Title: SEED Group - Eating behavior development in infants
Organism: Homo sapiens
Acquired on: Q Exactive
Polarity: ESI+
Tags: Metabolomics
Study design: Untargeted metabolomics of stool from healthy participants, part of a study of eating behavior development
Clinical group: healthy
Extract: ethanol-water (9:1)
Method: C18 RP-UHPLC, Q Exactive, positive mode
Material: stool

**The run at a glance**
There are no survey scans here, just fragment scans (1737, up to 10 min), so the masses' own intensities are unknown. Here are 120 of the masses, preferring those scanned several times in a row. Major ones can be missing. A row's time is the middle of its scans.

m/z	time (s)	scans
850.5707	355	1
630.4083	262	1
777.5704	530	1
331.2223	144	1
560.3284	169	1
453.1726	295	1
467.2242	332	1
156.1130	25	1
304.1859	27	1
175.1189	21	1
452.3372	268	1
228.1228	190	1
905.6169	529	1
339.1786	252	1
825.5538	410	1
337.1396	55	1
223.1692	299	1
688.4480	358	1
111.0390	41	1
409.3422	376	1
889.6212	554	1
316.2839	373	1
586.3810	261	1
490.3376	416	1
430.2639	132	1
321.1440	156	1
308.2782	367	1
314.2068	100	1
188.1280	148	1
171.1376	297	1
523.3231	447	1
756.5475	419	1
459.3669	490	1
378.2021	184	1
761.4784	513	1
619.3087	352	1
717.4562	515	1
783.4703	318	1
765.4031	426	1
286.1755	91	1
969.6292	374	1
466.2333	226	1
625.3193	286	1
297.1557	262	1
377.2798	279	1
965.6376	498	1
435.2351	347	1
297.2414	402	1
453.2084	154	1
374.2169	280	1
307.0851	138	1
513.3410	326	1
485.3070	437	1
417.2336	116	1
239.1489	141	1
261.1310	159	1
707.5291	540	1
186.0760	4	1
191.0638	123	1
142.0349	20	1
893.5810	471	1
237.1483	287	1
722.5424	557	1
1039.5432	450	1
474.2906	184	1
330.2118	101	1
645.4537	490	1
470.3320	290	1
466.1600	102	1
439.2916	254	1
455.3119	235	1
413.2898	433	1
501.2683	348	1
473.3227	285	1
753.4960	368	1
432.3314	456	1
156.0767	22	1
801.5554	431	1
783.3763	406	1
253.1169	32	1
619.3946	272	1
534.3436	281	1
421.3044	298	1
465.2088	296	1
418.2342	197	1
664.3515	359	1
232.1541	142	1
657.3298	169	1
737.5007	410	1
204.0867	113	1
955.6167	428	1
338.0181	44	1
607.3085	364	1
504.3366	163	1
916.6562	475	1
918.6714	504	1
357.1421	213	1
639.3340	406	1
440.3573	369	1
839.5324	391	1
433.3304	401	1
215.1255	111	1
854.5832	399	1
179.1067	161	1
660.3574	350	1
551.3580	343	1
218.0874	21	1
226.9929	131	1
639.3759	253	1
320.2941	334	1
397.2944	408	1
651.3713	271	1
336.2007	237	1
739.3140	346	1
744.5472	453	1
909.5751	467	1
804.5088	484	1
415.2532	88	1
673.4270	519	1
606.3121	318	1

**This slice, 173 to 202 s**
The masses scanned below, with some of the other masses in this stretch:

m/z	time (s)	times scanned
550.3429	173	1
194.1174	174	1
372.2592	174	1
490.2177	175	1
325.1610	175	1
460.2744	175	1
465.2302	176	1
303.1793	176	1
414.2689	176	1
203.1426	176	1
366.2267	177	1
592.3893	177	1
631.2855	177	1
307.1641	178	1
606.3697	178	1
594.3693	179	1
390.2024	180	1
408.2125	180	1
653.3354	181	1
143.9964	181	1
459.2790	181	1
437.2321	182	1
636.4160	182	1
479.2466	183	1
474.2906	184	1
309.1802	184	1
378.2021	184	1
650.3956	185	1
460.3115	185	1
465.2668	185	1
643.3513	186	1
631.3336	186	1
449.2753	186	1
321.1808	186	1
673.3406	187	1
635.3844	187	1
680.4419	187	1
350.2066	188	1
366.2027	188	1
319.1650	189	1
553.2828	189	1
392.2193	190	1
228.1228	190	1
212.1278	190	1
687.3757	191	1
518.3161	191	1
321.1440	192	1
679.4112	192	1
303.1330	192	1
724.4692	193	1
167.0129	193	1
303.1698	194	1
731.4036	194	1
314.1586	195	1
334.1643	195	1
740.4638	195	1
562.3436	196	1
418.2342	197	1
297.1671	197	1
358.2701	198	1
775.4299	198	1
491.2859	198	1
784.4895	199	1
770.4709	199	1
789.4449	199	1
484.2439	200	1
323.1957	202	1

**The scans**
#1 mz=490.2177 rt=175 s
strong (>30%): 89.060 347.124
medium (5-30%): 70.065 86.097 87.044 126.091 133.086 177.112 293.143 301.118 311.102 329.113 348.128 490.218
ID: Small ions: 126.091 C7H12NO+, 89.060 C4H9O2+, 87.044 C4H7O2+, 86.097 C5H12N+, 70.065 C4H8N+. Often a marker: 89.060 (polyethylene glycol unit); isomers are possible. Tentative formulas, best first: C24H32N3O8+, score 0.30.

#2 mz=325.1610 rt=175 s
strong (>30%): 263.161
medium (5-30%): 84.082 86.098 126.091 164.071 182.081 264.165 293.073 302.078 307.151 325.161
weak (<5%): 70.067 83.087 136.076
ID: Ion C15H26NaO6+, likely [M+Na]+ of C15H26O6; structure open. This scan alone may not settle the call.
Fragment ions: 325.161 precursor; 307.151 C15H24NaO5+ (loss of H2O); 263.161 C14H24NaO3+ (loss of CH2O3)

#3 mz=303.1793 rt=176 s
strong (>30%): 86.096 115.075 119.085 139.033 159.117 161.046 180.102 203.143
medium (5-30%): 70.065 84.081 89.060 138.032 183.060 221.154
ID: Elutes with scan 2, and the two masses fit one molecule, C15H26O6, as [M+Na]+ there and [M+H]+ here. Going by this scan only: Small ions: 159.117 C12H15+, 119.085 C9H11+, 115.075 C6H11O2+, 89.060 C4H9O2+, 86.096 C5H12N+, 84.081 C5H10N+, 70.065 C4H8N+. Often a marker: 89.060 (polyethylene glycol unit), 86.096 (leucine or isoleucine immonium), 84.081 (lysine or pipecolate immonium); isomers are possible.

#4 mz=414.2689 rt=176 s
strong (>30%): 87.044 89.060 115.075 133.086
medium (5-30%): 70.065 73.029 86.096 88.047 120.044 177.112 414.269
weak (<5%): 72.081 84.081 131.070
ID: The ion is C18H40NO9+. Likely class: Organooxygen compounds.
Fragment ions: 414.269 precursor; 177.112 C8H17O4+; 131.070 C6H11O3+; 115.075 C6H11O2+; 89.060 C4H9O2+; 87.044 C4H7O2+; 73.029 C3H5O2+

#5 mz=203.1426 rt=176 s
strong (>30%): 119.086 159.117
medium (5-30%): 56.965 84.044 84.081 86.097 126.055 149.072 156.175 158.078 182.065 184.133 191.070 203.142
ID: Small ions: 159.117 C12H15+, 156.175 C10H22N+, 119.086 C9H11+.

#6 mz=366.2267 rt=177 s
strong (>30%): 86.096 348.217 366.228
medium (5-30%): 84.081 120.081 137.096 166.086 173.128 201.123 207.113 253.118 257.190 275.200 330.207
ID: Tentative composition C20H32NO5+.
Fragment ions: 366.228 precursor; 348.217 C20H30NO4+ (loss of H2O); 330.207 C20H28NO3+ (loss of 2 H2O); 275.200 C18H27O2+ (loss of C2H5NO3); 257.190 C18H25O+; 166.086 C9H12NO2+; 137.096 C9H13O+; 120.081 C8H10N+; 86.096 C5H12N+; 84.081 C5H10N+

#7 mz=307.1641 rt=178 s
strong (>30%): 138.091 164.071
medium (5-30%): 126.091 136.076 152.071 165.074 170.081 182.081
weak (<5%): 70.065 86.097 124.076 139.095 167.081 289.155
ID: The ion is C16H23N2O4+.
Fragment ions: 289.155 C16H21N2O3+ (loss of H2O); 182.081 C9H12NO3+; 170.081 C8H12NO3+; 164.071 C9H10NO2+; 152.071 C8H10NO2+; 138.091 C8H12NO+; 136.076 C8H10NO+; 126.091 C7H12NO+

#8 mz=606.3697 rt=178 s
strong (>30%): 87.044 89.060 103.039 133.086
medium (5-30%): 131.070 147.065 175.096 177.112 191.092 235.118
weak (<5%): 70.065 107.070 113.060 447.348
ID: Ion C26H56NO14+, likely [M+NH4]+ of C26H52O14; structure open.
Fragment ions: 235.118 C10H19O6+; 191.092 C8H15O5+; 177.112 C8H17O4+; 175.096 C8H15O4+; 147.065 C6H11O4+; 131.070 C6H11O3+; 107.070 C4H11O3+; 103.039 C4H7O3+; 89.060 C4H9O2+; 87.044 C4H7O2+
Ranked candidates for C26H52O14 [M+NH4]+: CCOC(=O)COCCOCCOCCOCCOCCOCCOCCOCCOCCOCCOCCO (in silico): 11%; COC(=O)CCOCCOCCOCCOCCOCCOCCOCCOCCOCCOCCOCCO: 6%; not listed: 83%

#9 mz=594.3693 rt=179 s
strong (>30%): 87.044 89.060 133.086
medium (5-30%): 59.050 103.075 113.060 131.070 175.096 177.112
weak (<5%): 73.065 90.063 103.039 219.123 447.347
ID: Ion C25H56NO14+, likely [M+NH4]+ of C25H52O14; structure open.
Fragment ions: 177.112 C8H17O4+; 175.096 C8H15O4+; 131.070 C6H11O3+; 113.060 C6H9O2+; 103.075 C5H11O2+; 103.039 C4H7O3+; 89.060 C4H9O2+; 87.044 C4H7O2+; 59.050 C3H7O+

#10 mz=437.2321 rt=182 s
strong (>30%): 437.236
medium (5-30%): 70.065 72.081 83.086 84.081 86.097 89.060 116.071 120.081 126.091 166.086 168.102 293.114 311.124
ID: Small ions: 126.091 C7H12NO+, 120.081 C8H10N+, 116.071 C5H10NO2+, 89.060 C4H9O2+, 86.097 C5H12N+, 84.081 C5H10N+, 83.086 C6H11+, 72.081 C4H10N+, 70.065 C4H8N+. Often a marker: 120.081 (phenylalanine immonium), 89.060 (polyethylene glycol unit), 86.097 (leucine or isoleucine immonium); isomers are possible.

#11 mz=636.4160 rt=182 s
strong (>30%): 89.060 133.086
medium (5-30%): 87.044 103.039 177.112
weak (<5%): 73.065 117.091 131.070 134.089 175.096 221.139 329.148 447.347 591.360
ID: Ion C28H62NO14+, likely [M+NH4]+ of C28H58O14; structure open. Likely class: Organooxygen compounds.
Fragment ions: 177.112 C8H17O4+; 131.070 C6H11O3+; 103.039 C4H7O3+; 89.060 C4H9O2+; 87.044 C4H7O2+
Ranked candidates for C28H58O14 [M+NH4]+: CCOCCOCCOCCOCCOCCOCCOCCOCCOCCOCCOCCOCCOCCO: 19%; OCCOCCOCCOCCOCCOCCOCCCCOCCOCCOCCOCCOCCOCCO (in silico): 13%; not listed: 68%

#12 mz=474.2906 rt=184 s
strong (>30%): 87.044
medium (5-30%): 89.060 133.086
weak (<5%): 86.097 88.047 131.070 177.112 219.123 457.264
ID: Ion C20H44NO11+, likely [M+NH4]+ of C20H40O11; structure open. Likely class: Organooxygen compounds.
Fragment ions: 89.060 C4H9O2+; 87.044 C4H7O2+
Ranked candidates for C20H40O11 [M+NH4]+: CC(=O)OCCOCCOCCOCCOCCOCCOCCOCCOCCO (in silico): 23%; not listed: 77%

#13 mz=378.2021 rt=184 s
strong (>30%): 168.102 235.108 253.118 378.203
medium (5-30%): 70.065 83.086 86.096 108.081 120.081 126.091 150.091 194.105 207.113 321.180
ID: Tentative composition C19H28N3O5+.
Fragment ions: 378.203 precursor; 321.180 C17H25N2O4+ (loss of C2H3NO); 253.118 C12H17N2O4+; 235.108 C12H15N2O3+; 207.113 C11H15N2O2+; 194.105 C10H14N2O2+•; 168.102 C9H14NO2+; 150.091 C9H12NO+; 126.091 C7H12NO+; 120.081 C8H10N+; 108.081 C7H10N+; 86.096 C5H12N+; 83.086 C6H11+; 70.065 C4H8N+

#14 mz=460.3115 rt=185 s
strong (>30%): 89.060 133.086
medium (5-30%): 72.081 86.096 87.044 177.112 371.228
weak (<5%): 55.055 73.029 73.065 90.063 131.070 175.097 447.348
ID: Ion C20H46NO10+, likely [M+NH4]+ of C20H42O10; structure open. Likely class: Organooxygen compounds.
Fragment ions: 371.228 C16H35O9+ (loss of C4H11NO); 177.112 C8H17O4+; 131.070 C6H11O3+; 89.060 C4H9O2+; 87.044 C4H7O2+; 73.065 C4H9O+
Ranked candidates for C20H42O10 [M+NH4]+: OCCOCCOCCOCCOCCCCOCCOCCOCCOCCO: 48%; PEG-10EO, CCOCCOCCOCCOCCOCCOCCOCCOCCOCCO: 8%; not listed: 44%

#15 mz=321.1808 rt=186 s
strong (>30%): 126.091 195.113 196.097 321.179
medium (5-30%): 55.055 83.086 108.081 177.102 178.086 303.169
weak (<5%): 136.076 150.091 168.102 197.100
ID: Tentative composition C17H25N2O4+.
Fragment ions: 321.179 precursor; 303.169 C17H23N2O3+ (loss of H2O); 196.097 C10H14NO3+; 195.113 C10H15N2O2+; 178.086 C10H12NO2+; 177.102 C10H13N2O+; 168.102 C9H14NO2+; 150.091 C9H12NO+; 136.076 C8H10NO+; 126.091 C7H12NO+; 108.081 C7H10N+; 83.086 C6H11+; 55.055 C4H7+

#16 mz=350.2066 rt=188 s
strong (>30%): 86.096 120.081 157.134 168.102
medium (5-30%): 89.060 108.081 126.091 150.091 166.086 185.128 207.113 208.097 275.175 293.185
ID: Ion C18H28N3O4+, likely [M+H]+ of C18H27N3O4; structure open.
Fragment ions: 293.185 C16H25N2O3+ (loss of C2H3NO); 275.175 C16H23N2O2+ (loss of C2H5NO2); 208.097 C11H14NO3+; 207.113 C11H15N2O2+; 185.128 C9H17N2O2+; 168.102 C9H14NO2+; 166.086 C9H12NO2+; 157.134 C8H17N2O+; 150.091 C9H12NO+; 126.091 C7H12NO+; 120.081 C8H10N+; 108.081 C7H10N+; 86.096 C5H12N+
Ranked candidates for C18H27N3O4 [M+H]+: Leu-Ala-Phe, CC(C)CC(N)C(=O)NC(C)C(=O)NC(Cc1ccccc1)C(=O)O: 19%; Ala-Leu-Phe, CC(C)CC(NC(=O)C(C)N)C(=O)NC(Cc1ccccc1)C(=O)O: 13%; Ile-Ala-Phe, CCC(C)C(N)C(=O)NC(C)C(=O)NC(Cc1ccccc1)C(=O)O: 5%; Leu-Phe-Ala, CC(C)CC(N)C(=O)NC(Cc1ccccc1)C(=O)NC(C)C(=O)O: 5%; Ala-Ile-Phe, CCC(C)C(NC(=O)C(C)N)C(=O)NC(Cc1ccccc1)C(=O)O: 4%; not listed: 54%

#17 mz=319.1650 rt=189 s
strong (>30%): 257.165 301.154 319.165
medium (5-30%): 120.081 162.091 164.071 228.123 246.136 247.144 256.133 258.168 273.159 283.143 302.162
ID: The ion is C17H23N2O4+.
Fragment ions: 319.165 precursor; 301.154 C17H21N2O3+ (loss of H2O); 283.143 C17H19N2O2+ (loss of 2 H2O); 273.159 C16H21N2O2+ (loss of CH2O2); 257.165 C16H21N2O+ (loss of CH2O3); 256.133 C16H18NO2+ (loss of CH5NO2); 247.144 C14H19N2O2+ (loss of C3H4O2); 246.136 C14H18N2O2+•; 228.123 C11H18NO4+ (loss of C6H5N); 164.071 C9H10NO2+; 162.091 C10H12NO+; 120.081 C8H10N+

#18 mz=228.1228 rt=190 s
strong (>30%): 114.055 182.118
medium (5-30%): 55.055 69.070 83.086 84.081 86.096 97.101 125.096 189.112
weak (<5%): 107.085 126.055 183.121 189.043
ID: Ion C11H18NO4+, likely [M+H]+ of C11H17NO4; structure open. Likely class: Carboxylic acids and derivatives.
Fragment ions: 189.112 C9H17O4+ (loss of C2HN); 182.118 C10H16NO2+ (loss of CH2O2); 125.096 C8H13O+; 114.055 C5H8NO2+; 107.085 C8H11+; 97.101 C7H13+; 86.096 C5H12N+; 84.081 C5H10N+; 83.086 C6H11+; 69.070 C5H9+; 55.055 C4H7+
Ranked candidates for C11H17NO4 [M+H]+: 2-(2,6-dioxopiperidin-1-yl)-4-methylpentanoic acid, CC(C)CC(C(=O)O)N1C(=O)CCCC1=O: 14%; 2-(2,6-dioxopiperidin-1-yl)-3-methylpentanoic acid, CCC(C)C(C(=O)O)N1C(=O)CCCC1=O: 14%; 2-(2,6-dioxopiperidin-1-yl)hexanoic acid, CCCCC(C(=O)O)N1C(=O)CCCC1=O: 8%; not listed: 64%

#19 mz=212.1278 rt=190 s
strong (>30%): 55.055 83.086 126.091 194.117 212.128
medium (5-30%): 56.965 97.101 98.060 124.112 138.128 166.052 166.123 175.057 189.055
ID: Ion C11H18NO3+, likely [M+H]+ of C11H17NO3; structure open.
Fragment ions: 212.128 precursor; 194.117 C11H16NO2+ (loss of H2O); 166.123 C10H16NO+ (loss of CH2O2); 138.128 C9H16N+ (loss of C2H2O3); 126.091 C7H12NO+ (loss of C4H6O2); 124.112 C8H14N+ (loss of C3H4O3); 98.060 C5H8NO+; 97.101 C7H13+; 83.086 C6H11+; 55.055 C4H7+

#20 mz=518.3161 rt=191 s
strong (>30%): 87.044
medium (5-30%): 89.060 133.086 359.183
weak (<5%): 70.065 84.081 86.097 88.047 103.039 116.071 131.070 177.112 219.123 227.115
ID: Ion C22H48NO12+, likely [M+NH4]+ of C22H44O12; structure open. Likely class: Carboxylic acids and derivatives.
Fragment ions: 89.060 C4H9O2+; 87.044 C4H7O2+
Ranked candidates for C22H44O12 [M+NH4]+: CC(=O)OCCOCCOCCOCCOCCOCCOCCOCCOCCOCCO (in silico): 21%; COC(=O)CCOCCOCCOCCOCCOCCOCCOCCOCCOCCO: 3%; not listed: 76%

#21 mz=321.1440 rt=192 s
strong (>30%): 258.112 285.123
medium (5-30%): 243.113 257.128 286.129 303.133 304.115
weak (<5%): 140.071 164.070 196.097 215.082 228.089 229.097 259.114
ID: Ion C16H21N2O5+, likely [M+H]+ of C16H20N2O5; structure open.
Fragment ions: 303.133 C16H19N2O4+ (loss of H2O); 285.123 C16H17N2O3+ (loss of 2 H2O); 258.112 C15H16NO3+ (loss of CH5NO2); 257.128 C15H17N2O2+ (loss of CH2O2 + H2O); 243.113 C14H15N2O2+ (loss of C2H6O3); 196.097 C10H14NO3+

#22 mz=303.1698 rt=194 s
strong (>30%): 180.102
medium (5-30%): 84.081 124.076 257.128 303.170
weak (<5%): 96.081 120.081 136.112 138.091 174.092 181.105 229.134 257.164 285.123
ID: Tentative composition C17H23N2O3+.
Fragment ions: 303.170 precursor; 257.128 C15H17N2O2+ (loss of C2H6O); 180.102 C10H14NO2+; 138.091 C8H12NO+; 124.076 C7H10NO+; 84.081 C5H10N+

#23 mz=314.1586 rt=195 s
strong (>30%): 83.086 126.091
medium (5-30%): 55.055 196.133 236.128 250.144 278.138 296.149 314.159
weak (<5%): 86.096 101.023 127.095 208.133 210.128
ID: The ion is C15H24NO6+. Likely class: Carboxylic acids and derivatives.
Fragment ions: 314.159 precursor; 296.149 C15H22NO5+ (loss of H2O); 278.138 C15H20NO4+ (loss of 2 H2O); 250.144 C14H20NO3+ (loss of CH2O2 + H2O); 236.128 C13H18NO3+ (loss of C2H6O3); 196.133 C11H18NO2+; 126.091 C7H12NO+; 83.086 C6H11+; 55.055 C4H7+

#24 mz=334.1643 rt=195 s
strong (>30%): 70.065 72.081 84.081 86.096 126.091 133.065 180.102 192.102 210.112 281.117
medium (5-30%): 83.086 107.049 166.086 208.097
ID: The ion is C18H24NO5+.
Fragment ions: 281.117 C18H17O3+ (loss of 2 H2O + NH3); 210.112 C11H16NO3+; 208.097 C11H14NO3+; 192.102 C11H14NO2+; 180.102 C10H14NO2+; 166.086 C9H12NO2+; 133.065 C9H9O+; 107.049 C7H7O+; 83.086 C6H11+

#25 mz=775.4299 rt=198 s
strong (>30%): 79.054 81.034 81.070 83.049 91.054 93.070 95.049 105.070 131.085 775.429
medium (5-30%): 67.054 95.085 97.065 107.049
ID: Small ions: 131.085 C10H11+, 107.049 C7H7O+, 105.070 C8H9+, 97.065 C6H9O+, 95.085 C7H11+, 95.049 C6H7O+, 93.070 C7H9+, 91.054 C7H7+, 83.049 C5H7O+, 81.070 C6H9+, 81.034 C5H5O+, 79.054 C6H7+, 67.054 C5H7+. Often a marker: 91.054 (benzyl or tropylium); isomers are possible.

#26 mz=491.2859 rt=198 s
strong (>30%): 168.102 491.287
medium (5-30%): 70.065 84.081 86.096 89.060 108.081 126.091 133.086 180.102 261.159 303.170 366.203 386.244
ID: Tentative composition C25H39N4O6+.
Fragment ions: 491.287 precursor; 386.244 C22H32N3O3+; 303.170 C17H23N2O3+; 261.159 C15H21N2O2+; 180.102 C10H14NO2+; 168.102 C9H14NO2+; 126.091 C7H12NO+; 108.081 C7H10N+; 86.096 C5H12N+; 84.081 C5H10N+; 70.065 C4H8N+
Ranked candidates: COC1CCC2CCN(C)C(=O)C(C)C(OC)CN(C)C(=O)c3cc(C#N)ccc3OCC1O2 as [M+NH4]+: 11%; COC1CCC2CCN(C)C(=O)C(C)C(OC)CN(C)C(=O)c3cccc(C#N)c3OCC1O2 as [M+NH4]+: 10%; COC1CCC2CCOc3ccc(C#N)cc3C(=O)N(C)CC(OC)C(C)C(=O)N(C)CC1O2 as [M+NH4]+: 8%; COC1CN(C)C(=O)c2cc(NC(=O)NC3CCCCC3)ccc2OCC(C)N(C)CC1C(=O)O as [M+H]+ (in silico): 4%; not listed: 67%

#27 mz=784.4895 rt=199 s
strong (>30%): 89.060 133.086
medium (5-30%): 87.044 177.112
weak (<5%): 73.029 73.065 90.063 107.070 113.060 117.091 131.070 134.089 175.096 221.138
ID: [M+NH4]+ of C34H70O18, probably HO-PEG17-OH, OCCOCCOCCOCCOCCOCCOCCOCCOCCOCCOCCOCCOCCOCCOCCOCCOCCO.
Fragment ions: 177.112 C8H17O4+ (piece *CCOCCOCCOCCO); 131.070 C6H11O3+; 89.060 C4H9O2+ (piece *CCOCCO); 87.044 C4H7O2+
Ranked candidates for C34H70O18 [M+NH4]+: HO-PEG17-OH, OCCOCCOCCOCCOCCOCCOCCOCCOCCOCCOCCOCCOCCOCCOCCOCCOCCO: 87%; not listed: 13%

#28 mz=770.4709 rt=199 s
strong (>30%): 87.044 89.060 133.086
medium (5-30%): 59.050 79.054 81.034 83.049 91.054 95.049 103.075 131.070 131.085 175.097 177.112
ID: Tentative composition C33H72NO18+.
Fragment ions: 177.112 C8H17O4+; 175.097 C8H15O4+; 131.085 C10H11+; 131.070 C6H11O3+; 103.075 C5H11O2+; 95.049 C6H7O+; 91.054 C7H7+; 89.060 C4H9O2+; 87.044 C4H7O2+; 83.049 C5H7O+; 81.034 C5H5O+; 79.054 C6H7+; 59.050 C3H7O+

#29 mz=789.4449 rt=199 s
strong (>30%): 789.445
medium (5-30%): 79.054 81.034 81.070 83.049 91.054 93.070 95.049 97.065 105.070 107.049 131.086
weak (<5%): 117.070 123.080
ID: Comes out with scan 27, and the two masses fit one molecule, C34H70O18, as [M+NH4]+ there and [M+Na]+ here. [M+Na]+ of C34H70O18, probably HO-PEG17-OH, OCCOCCOCCOCCOCCOCCOCCOCCOCCOCCOCCOCCOCCOCCOCCOCCOCCO. This ion alone may not settle the call.
Fragment ions: 789.445 precursor; 131.086 C10H11+; 123.080 C8H11O+; 117.070 C9H9+; 107.049 C7H7O+; 105.070 C8H9+; 97.065 C6H9O+; 95.049 C6H7O+; 93.070 C7H9+; 91.054 C7H7+; 83.049 C5H7O+; 81.070 C6H9+; 81.034 C5H5O+; 79.054 C6H7+

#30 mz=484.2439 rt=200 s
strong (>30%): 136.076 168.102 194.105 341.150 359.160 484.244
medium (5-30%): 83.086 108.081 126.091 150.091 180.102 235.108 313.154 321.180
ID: The ion is C26H34N3O6+.
Fragment ions: 484.244 precursor; 359.160 C19H23N2O5+; 341.150 C19H21N2O4+; 321.180 C17H25N2O4+; 313.154 C18H21N2O3+; 235.108 C12H15N2O3+; 194.105 C10H14N2O2+•; 180.102 C10H14NO2+; 168.102 C9H14NO2+; 150.091 C9H12NO+; 136.076 C8H10NO+; 126.091 C7H12NO+; 108.081 C7H10N+; 83.086 C6H11+

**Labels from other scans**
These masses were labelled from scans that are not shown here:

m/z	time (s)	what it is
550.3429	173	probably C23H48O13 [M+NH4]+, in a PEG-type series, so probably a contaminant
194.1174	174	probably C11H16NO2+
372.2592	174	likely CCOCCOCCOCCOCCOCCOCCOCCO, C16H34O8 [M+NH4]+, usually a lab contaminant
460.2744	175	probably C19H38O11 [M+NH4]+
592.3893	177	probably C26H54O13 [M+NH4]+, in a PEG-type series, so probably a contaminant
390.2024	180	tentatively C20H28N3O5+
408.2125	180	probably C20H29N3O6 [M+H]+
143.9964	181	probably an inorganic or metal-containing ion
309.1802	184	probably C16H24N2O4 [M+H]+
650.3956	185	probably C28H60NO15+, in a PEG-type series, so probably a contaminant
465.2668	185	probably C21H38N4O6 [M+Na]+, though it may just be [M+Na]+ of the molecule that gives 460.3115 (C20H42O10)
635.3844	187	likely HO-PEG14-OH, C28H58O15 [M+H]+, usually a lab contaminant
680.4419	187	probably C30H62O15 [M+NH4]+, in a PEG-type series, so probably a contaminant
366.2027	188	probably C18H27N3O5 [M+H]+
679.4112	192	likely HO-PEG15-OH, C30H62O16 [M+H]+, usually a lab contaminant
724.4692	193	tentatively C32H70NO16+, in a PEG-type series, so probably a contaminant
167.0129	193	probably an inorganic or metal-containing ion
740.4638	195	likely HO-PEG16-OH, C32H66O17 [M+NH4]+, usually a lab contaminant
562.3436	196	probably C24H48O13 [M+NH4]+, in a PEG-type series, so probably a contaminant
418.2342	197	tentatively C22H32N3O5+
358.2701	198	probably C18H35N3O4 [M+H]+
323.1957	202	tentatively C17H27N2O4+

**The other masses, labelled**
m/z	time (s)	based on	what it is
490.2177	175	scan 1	unknown
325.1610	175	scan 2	probably C15H26O6 [M+Na]+
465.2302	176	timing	probably [M+Na]+ of the molecule that gives 460.2744 (C19H38O11)
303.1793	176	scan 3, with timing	probably [M+H]+ of the molecule that gives 325.1610 (C15H26O6)
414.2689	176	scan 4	C18H40NO9+
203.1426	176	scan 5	unknown
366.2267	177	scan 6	tentatively C20H32NO5+
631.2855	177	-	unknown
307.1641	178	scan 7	C16H23N2O4+
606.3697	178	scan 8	probably C26H52O14 [M+NH4]+, in a PEG-type series, so probably a contaminant
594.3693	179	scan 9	probably C25H52O14 [M+NH4]+, in a PEG-type series, so probably a contaminant
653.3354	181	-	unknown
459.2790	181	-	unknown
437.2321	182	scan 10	unknown
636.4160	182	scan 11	probably C28H58O14 [M+NH4]+, in a PEG-type series, so probably a contaminant
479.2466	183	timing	probably [M+Na]+ of the molecule that gives 474.2906 (C20H40O11), in a PEG-type series, so probably a contaminant
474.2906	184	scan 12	probably C20H40O11 [M+NH4]+, in a PEG-type series, so probably a contaminant
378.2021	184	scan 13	tentatively C19H28N3O5+
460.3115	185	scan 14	probably C20H42O10 [M+NH4]+
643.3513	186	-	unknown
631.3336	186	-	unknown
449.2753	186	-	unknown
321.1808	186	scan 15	tentatively C17H25N2O4+
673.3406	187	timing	probably [M+K]+ of the molecule that gives 635.3844 (likely HO-PEG14-OH), usually a lab contaminant
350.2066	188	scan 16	probably C18H27N3O4 [M+H]+
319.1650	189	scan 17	C17H23N2O4+
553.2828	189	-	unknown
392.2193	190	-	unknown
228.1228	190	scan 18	probably C11H17NO4 [M+H]+
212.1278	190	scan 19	probably C11H17NO3 [M+H]+
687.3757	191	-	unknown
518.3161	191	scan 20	probably C22H44O12 [M+NH4]+, in a PEG-type series, so probably a contaminant
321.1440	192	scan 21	probably C16H20N2O5 [M+H]+
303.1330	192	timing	probably [M+H-H2O]+ of the molecule that gives 321.1440 (C16H20N2O5)
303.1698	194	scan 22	tentatively C17H23N2O3+
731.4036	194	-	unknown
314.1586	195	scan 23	C15H24NO6+
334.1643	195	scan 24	C18H24NO5+
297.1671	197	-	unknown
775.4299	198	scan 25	unknown
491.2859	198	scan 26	tentatively C25H39N4O6+
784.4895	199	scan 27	likely HO-PEG17-OH, C34H70O18 [M+NH4]+, usually a lab contaminant
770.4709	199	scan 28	tentatively C33H72NO18+
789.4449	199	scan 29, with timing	probably [M+Na]+ of the molecule that gives 784.4895 (likely HO-PEG17-OH), usually a lab contaminant
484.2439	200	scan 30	C26H34N3O6+

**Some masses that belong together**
- At 175 s, 2 masses probably come from one molecule, C15H26O6: 325.1610 [M+Na]+ and 303.1793 [M+H]+.
- At 175 s, 2 masses probably come from one molecule, C19H38O11: 460.2744 [M+NH4]+ and 465.2302 [M+Na]+.
- At 184 s, 2 masses probably come from one molecule, C20H40O11, in a PEG-type series, so probably a contaminant: 474.2906 [M+NH4]+ and 479.2466 [M+Na]+.
- At 187 s, 2 masses probably come from one molecule, likely HO-PEG14-OH (C28H58O15), usually a lab contaminant: 635.3844 [M+H]+ and 673.3406 [M+K]+.
- At 192 s, 2 masses probably come from one molecule, C16H20N2O5: 321.1440 [M+H]+ and 303.1330 [M+H-H2O]+.
- At 199 s, 2 masses probably come from one molecule, likely HO-PEG17-OH (C34H70O18), usually a lab contaminant: 784.4895 [M+NH4]+ and 789.4449 [M+Na]+.